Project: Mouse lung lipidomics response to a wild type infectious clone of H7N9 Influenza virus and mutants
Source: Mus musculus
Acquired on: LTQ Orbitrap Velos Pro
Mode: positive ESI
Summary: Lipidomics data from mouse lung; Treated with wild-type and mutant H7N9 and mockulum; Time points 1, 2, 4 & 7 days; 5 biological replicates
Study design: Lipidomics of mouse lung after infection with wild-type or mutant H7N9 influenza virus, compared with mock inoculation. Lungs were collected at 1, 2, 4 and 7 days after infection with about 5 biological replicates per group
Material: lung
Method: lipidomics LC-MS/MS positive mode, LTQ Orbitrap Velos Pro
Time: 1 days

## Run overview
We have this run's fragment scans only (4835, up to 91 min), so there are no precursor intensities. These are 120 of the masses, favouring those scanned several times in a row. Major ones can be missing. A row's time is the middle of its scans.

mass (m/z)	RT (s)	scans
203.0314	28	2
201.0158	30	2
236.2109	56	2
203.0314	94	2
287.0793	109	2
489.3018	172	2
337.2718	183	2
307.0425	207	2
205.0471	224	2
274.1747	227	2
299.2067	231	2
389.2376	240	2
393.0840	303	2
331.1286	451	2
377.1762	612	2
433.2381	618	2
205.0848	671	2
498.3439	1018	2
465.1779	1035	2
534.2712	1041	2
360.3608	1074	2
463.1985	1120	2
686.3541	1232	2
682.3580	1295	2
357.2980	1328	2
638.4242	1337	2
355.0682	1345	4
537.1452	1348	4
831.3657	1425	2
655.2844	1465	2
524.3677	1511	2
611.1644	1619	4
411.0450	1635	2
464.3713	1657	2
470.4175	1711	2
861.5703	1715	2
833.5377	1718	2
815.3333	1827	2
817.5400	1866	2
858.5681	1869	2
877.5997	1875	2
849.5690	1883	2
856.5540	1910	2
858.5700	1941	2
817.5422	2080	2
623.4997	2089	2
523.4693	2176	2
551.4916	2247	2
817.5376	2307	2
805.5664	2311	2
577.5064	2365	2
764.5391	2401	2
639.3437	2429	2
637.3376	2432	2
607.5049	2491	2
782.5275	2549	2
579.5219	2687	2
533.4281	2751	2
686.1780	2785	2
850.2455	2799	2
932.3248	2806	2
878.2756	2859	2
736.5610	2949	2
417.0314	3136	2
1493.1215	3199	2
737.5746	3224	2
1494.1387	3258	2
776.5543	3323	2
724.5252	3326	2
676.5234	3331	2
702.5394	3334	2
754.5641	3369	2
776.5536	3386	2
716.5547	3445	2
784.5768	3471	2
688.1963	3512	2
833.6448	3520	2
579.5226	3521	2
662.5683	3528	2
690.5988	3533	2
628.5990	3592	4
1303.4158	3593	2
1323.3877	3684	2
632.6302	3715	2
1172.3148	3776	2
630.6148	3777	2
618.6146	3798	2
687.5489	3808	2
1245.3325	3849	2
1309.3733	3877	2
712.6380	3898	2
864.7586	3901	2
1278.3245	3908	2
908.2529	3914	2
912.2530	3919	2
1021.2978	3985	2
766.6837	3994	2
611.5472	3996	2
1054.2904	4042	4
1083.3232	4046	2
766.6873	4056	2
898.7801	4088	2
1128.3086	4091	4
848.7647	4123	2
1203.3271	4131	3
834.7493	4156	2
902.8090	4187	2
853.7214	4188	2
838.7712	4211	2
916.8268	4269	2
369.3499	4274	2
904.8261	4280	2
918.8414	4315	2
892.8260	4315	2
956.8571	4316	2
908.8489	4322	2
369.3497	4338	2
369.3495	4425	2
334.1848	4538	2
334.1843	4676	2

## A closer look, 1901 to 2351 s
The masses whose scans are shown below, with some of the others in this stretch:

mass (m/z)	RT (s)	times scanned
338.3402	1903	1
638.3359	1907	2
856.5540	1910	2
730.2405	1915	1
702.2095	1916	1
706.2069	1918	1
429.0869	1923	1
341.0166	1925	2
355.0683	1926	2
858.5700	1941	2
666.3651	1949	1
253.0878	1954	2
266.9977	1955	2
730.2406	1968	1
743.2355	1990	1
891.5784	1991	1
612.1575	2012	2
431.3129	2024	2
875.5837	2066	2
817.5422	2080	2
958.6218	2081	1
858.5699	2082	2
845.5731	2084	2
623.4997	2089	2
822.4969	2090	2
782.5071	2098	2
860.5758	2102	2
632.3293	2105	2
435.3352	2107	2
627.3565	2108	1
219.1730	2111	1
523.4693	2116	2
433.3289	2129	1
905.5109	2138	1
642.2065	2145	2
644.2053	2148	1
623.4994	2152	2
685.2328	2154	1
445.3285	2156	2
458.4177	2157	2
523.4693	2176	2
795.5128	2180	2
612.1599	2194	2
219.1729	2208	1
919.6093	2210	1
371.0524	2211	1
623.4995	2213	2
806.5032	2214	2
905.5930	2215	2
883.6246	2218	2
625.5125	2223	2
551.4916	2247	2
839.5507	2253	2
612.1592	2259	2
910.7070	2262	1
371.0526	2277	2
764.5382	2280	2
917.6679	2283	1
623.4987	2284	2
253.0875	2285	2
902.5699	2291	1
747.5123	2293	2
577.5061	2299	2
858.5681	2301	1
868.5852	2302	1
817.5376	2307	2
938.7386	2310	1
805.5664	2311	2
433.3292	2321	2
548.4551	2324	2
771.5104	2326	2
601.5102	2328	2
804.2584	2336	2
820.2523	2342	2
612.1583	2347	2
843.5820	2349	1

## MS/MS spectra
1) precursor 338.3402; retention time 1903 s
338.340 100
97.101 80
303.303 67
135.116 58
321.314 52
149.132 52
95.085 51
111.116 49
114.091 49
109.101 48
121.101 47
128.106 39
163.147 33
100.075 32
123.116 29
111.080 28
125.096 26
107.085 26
Lipid FA 22:1 amide (C22H43NO, [M+H]+); chains and positions are not fixed.
Fragment ions: 95.085 C7H11+; 97.101 C7H13+; 100.075 C5H10NO+; 107.085 C8H11+; 109.101 C8H13+; 111.080 C7H11O+; 111.116 C8H15+; 114.091 C6H12NO+; 121.101 C9H13+; 123.116 C9H15+; 125.096 C8H13O+; 128.106 C7H14NO+; 135.116 C10H15+; 149.132 C11H17+; 163.147 C12H19+; 303.303 C22H39+ loss of H2O + NH3; 321.314 C22H41O+ loss of NH3; 338.340 C22H44NO+ precursor

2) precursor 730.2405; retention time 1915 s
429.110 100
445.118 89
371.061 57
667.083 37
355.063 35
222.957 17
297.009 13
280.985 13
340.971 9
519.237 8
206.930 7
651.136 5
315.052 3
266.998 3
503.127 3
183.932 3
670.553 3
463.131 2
Formula candidates: C34H40N3O15+ 0.10.

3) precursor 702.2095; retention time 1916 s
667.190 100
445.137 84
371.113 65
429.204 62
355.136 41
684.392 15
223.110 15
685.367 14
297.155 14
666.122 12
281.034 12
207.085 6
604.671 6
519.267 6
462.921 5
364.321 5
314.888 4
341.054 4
Level 4: C30H34F3N3O13 | [M+H]+.
Fragment ions: 223.110 C16H15O+; 297.155 C16H20F3N2+; 667.190 C30H33F2N2O13+ loss of H2FN

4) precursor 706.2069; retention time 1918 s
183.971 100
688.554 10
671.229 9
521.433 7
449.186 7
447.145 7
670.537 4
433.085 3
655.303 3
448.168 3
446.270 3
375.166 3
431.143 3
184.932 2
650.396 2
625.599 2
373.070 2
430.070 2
Formula candidates: C40H36NO9S+ 0.35.

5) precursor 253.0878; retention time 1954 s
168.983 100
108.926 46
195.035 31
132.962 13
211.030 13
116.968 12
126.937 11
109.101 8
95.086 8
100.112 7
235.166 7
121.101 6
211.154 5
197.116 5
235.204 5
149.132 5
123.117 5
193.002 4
Fragments with one fitting formula: 121.101 C9H13+, 109.101 C8H13+, 95.086 C7H11+.

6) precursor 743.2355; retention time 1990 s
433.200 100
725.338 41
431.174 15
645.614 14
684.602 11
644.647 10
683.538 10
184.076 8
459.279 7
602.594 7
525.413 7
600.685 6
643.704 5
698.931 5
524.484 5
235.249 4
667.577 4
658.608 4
Tentative composition C33H43O19+.
Chance of each structure for C33H42O19 [M+H]+: Troxerutin, CC1OC(OCC2OC(Oc3c(-c4ccc(OCCO)c(OCCO)c4)oc4cc(OCCO)cc(O)c4c3=O)C(O)C(O)C2O)C(O)C(O)C1O (0.28); other (0.72)
Fragment ions: 431.174 C16H31O13+; 433.200 C27H29O5+

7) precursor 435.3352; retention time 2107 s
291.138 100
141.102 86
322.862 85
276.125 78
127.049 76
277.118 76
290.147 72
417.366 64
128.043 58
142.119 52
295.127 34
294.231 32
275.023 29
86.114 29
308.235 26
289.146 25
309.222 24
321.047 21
Not annotated.

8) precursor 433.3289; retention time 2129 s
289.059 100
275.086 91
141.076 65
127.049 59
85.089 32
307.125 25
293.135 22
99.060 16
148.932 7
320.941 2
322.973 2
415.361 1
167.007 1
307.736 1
Fragments with one fitting formula: 141.076 C5H9N4O+, 127.049 C5H7N2O2+.

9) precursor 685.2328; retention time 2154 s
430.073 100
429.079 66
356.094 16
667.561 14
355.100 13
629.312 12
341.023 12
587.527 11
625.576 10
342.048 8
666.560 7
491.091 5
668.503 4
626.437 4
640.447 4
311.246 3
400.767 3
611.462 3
Formula candidates: C35H38N2NaO11+ 0.10.

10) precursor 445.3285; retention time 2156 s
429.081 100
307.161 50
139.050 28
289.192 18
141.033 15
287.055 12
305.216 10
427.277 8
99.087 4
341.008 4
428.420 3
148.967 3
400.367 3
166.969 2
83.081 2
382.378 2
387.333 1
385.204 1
Reads as siloxane background ion. This scan alone may not settle the call.

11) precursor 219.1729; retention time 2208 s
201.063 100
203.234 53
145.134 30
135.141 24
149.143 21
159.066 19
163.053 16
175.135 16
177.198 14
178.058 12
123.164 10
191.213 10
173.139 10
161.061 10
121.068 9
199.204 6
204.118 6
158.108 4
Tentative composition C15H23O+. The call may need more than this one scan. Much of the strong signal is not assigned to this ion.

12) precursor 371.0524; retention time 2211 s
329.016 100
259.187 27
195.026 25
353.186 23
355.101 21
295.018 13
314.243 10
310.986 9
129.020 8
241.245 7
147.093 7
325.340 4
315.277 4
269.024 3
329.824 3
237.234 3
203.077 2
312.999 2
Reads as metal adduct ion. This scan alone may not settle the call.

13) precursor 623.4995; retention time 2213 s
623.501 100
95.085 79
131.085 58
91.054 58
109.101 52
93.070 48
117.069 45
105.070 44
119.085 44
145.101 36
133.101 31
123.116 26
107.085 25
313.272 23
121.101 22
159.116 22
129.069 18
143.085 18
Composition C41H67O4+; not identified further. Class: Glycerolipids.
Fragment ions: 91.054 C7H7+; 93.070 C7H9+; 95.085 C7H11+; 105.070 C8H9+; 107.085 C8H11+; 109.101 C8H13+; 117.069 C9H9+; 119.085 C9H11+; 121.101 C9H13+; 123.116 C9H15+; 129.069 C10H9+; 131.085 C10H11+; 133.101 C10H13+; 143.085 C11H11+; 145.101 C11H13+; 159.116 C12H15+; 313.272 C19H37O3+; 623.501 C41H67O4+ precursor

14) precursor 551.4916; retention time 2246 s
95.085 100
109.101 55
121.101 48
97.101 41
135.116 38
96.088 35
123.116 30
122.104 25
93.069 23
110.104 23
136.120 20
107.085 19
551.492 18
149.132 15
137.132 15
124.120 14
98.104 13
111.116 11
Fragments with one fitting formula: 149.132 C11H17+, 137.132 C10H17+, 135.116 C10H15+, 123.116 C9H15+, 121.101 C9H13+, 111.116 C8H15+, 109.101 C8H13+, 107.085 C8H11+, 97.101 C7H13+, 95.085 C7H11+, 93.069 C7H9+.

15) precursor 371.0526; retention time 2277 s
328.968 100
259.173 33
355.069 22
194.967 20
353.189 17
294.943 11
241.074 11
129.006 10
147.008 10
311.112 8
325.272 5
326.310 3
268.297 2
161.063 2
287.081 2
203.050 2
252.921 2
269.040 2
Reads as metal adduct ion. This scan alone may not settle the call.

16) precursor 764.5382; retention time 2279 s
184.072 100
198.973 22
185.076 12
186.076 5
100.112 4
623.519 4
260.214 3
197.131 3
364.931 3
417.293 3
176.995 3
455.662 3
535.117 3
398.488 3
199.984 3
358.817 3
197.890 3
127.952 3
Lipid PS 34:0 (C40H78NO10P, [M+H]+); chains and positions are not fixed. This scan alone may not settle the call.
Fragment ions: 100.112 C6H14N+; 184.072 C5H15NO4P+

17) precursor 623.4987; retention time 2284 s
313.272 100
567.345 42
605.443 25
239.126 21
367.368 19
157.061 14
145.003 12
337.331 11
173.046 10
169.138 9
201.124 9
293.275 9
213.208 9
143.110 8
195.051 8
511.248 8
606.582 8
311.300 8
Composition C41H67O4+; not identified further. This scan alone may not settle the call.

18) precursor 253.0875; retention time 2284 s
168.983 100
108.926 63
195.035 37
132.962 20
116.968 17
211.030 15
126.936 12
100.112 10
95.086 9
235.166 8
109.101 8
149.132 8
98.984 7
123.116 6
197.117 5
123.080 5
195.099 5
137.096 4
Fragments with one fitting formula: 149.132 C11H17+, 123.116 C9H15+, 123.080 C8H11O+, 109.101 C8H13+, 95.086 C7H11+.

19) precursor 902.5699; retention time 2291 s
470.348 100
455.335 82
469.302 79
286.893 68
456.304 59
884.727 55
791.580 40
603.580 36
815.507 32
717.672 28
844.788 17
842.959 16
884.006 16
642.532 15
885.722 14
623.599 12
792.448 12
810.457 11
Tentative composition C47H85NO13P+.
Fragment ions: 455.335 C26H47O6+; 469.302 C25H43NO7+•; 603.580 C37H80O3P+; 623.599 C43H77NO+•; 815.507 C46H74NO9P+•

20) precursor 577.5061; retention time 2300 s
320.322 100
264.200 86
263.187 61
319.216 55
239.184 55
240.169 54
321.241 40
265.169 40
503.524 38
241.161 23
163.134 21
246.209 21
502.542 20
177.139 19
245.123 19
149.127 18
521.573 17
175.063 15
Tentative composition C37H67O4+. The selected precursor is its M+2 isotope peak.

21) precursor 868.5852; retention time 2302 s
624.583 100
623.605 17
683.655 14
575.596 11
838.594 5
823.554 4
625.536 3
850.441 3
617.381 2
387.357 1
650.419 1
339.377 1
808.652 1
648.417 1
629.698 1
Tentatively the lipid PS 41:6 (C47H80NO10P, [M+NH4]+). The selected precursor is its M+1 isotope peak.

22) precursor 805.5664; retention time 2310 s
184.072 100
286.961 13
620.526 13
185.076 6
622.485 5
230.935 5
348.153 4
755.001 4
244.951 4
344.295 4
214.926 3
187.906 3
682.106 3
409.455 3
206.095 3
C42H82N2O10P+; most likely C42H78NO10P as [M+NH4]+. No structure assigned.
Fragment ions: 184.072 C5H15NO4P+

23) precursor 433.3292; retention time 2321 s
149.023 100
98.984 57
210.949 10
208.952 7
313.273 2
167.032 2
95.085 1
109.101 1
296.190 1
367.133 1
Tentative composition C27H45O4+.
Chance of each structure for C27H44O4 [M+H]+: 2-O-decyl 1-O-nonyl benzene-1,2-dicarboxylate, CCCCCCCCCCOC(=O)c1ccccc1C(=O)OCCCCCCCCC (0.16); other (0.84)
Fragment ions: 149.023 C8H5O3+

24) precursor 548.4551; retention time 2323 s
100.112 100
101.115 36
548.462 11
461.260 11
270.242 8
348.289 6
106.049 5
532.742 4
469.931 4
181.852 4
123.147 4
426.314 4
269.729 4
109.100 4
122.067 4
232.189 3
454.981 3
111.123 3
Fragments with one fitting formula: 106.049 C3H8NO3+, 100.112 C6H14N+.

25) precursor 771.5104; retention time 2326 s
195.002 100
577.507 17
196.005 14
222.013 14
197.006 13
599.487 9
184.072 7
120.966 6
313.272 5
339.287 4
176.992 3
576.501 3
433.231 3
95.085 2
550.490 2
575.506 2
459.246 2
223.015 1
Tentative composition C40H77NaO10P+. Class: Glycerophospholipids.
Fragment ions: 195.002 C3H9NaO6P+; 313.272 C19H37O3+; 599.487 C35H67O7+

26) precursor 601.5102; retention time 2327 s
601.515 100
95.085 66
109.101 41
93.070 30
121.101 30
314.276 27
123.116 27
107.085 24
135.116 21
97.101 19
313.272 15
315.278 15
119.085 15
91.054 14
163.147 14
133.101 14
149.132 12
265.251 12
Formula candidates: C34H69N2O6+ 0.48. Fragments with one fitting formula: 163.147 C12H19+, 149.132 C11H17+, 135.116 C10H15+, 133.101 C10H13+, 123.116 C9H15+, 121.101 C9H13+, 119.085 C9H11+, 109.101 C8H13+, 107.085 C8H11+, 97.101 C7H13+, 95.085 C7H11+, 93.070 C7H9+, 91.054 C7H7+.

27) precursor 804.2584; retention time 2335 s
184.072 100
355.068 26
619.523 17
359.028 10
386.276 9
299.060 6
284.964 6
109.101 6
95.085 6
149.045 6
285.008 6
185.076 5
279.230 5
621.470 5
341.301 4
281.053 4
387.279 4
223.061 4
Fragments with one fitting formula: 109.101 C8H13+, 95.085 C7H11+.

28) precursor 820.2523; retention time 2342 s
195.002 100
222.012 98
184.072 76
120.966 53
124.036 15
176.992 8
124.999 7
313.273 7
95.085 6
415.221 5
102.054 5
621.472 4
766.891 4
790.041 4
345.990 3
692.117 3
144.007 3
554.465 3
Fragments with one fitting formula: 102.054 C4H8NO2+, 95.085 C7H11+.

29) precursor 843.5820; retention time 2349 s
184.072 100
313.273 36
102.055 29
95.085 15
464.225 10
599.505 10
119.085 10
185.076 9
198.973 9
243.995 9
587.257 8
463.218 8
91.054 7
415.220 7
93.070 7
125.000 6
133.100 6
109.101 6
Fragments with one fitting formula: 133.100 C10H13+, 119.085 C9H11+, 109.101 C8H13+, 102.055 C4H8NO2+, 95.085 C7H11+, 93.070 C7H9+, 91.054 C7H7+.

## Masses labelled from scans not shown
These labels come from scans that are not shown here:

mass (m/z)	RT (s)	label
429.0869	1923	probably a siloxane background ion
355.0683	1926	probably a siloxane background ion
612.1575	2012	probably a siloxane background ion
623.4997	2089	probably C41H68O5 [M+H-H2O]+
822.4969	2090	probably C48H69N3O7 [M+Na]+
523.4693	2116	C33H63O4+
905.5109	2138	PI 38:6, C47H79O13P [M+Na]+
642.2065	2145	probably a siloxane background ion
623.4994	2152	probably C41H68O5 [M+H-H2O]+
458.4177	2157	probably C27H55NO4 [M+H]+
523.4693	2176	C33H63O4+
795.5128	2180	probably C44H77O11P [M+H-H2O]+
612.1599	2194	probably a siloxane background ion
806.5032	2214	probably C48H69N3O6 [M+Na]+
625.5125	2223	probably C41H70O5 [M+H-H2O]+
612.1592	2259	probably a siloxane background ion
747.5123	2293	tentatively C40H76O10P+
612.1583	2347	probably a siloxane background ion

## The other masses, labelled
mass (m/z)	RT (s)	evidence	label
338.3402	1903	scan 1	FA 22:1 amide, C22H43NO [M+H]+, usually a lab contaminant
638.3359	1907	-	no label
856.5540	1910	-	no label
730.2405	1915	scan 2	no label
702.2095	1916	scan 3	probably C30H34F3N3O13 [M+H]+
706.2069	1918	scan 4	no label
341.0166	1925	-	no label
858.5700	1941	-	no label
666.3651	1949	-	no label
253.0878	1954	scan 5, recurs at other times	no label (perhaps background, or a peak's tail)
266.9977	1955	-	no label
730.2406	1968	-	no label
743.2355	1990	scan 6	tentatively C33H43O19+
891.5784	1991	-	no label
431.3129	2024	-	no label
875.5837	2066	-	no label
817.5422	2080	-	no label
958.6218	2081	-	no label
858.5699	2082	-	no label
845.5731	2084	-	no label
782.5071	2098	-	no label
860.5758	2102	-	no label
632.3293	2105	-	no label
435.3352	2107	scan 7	no label
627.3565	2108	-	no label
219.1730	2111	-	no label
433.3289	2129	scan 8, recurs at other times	no label (perhaps background, or a peak's tail)
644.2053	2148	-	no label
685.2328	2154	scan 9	no label
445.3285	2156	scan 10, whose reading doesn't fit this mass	no label
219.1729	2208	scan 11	tentatively C15H23O+ (the spectrum may be mixed)
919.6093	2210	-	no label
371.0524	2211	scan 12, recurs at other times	probably a metal adduct ion (perhaps background, or a peak's tail)
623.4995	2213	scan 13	C41H67O4+
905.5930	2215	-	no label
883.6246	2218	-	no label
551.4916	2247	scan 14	no label
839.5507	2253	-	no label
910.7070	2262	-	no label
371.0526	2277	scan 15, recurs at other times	probably a metal adduct ion (perhaps background, or a peak's tail)
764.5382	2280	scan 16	likely PS 34:0, C40H78NO10P [M+H]+
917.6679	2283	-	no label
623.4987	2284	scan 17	probably C41H67O4+
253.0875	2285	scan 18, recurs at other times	no label (perhaps background, or a peak's tail)
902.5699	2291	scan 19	tentatively C47H85NO13P+
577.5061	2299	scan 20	perhaps an isotope peak of C37H67O4+
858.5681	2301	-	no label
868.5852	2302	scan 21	perhaps an isotope peak of C47H84N2O10P+
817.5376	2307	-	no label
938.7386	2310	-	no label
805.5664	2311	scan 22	probably C42H78NO10P [M+NH4]+
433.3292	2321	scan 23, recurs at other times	tentatively C27H45O4+ (perhaps background, or a peak's tail)
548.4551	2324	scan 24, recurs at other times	no label (perhaps background, or a peak's tail)
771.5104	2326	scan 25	tentatively C40H77NaO10P+
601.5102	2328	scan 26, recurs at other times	no label (perhaps background, or a peak's tail)
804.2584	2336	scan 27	no label
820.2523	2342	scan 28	no label
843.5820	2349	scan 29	no label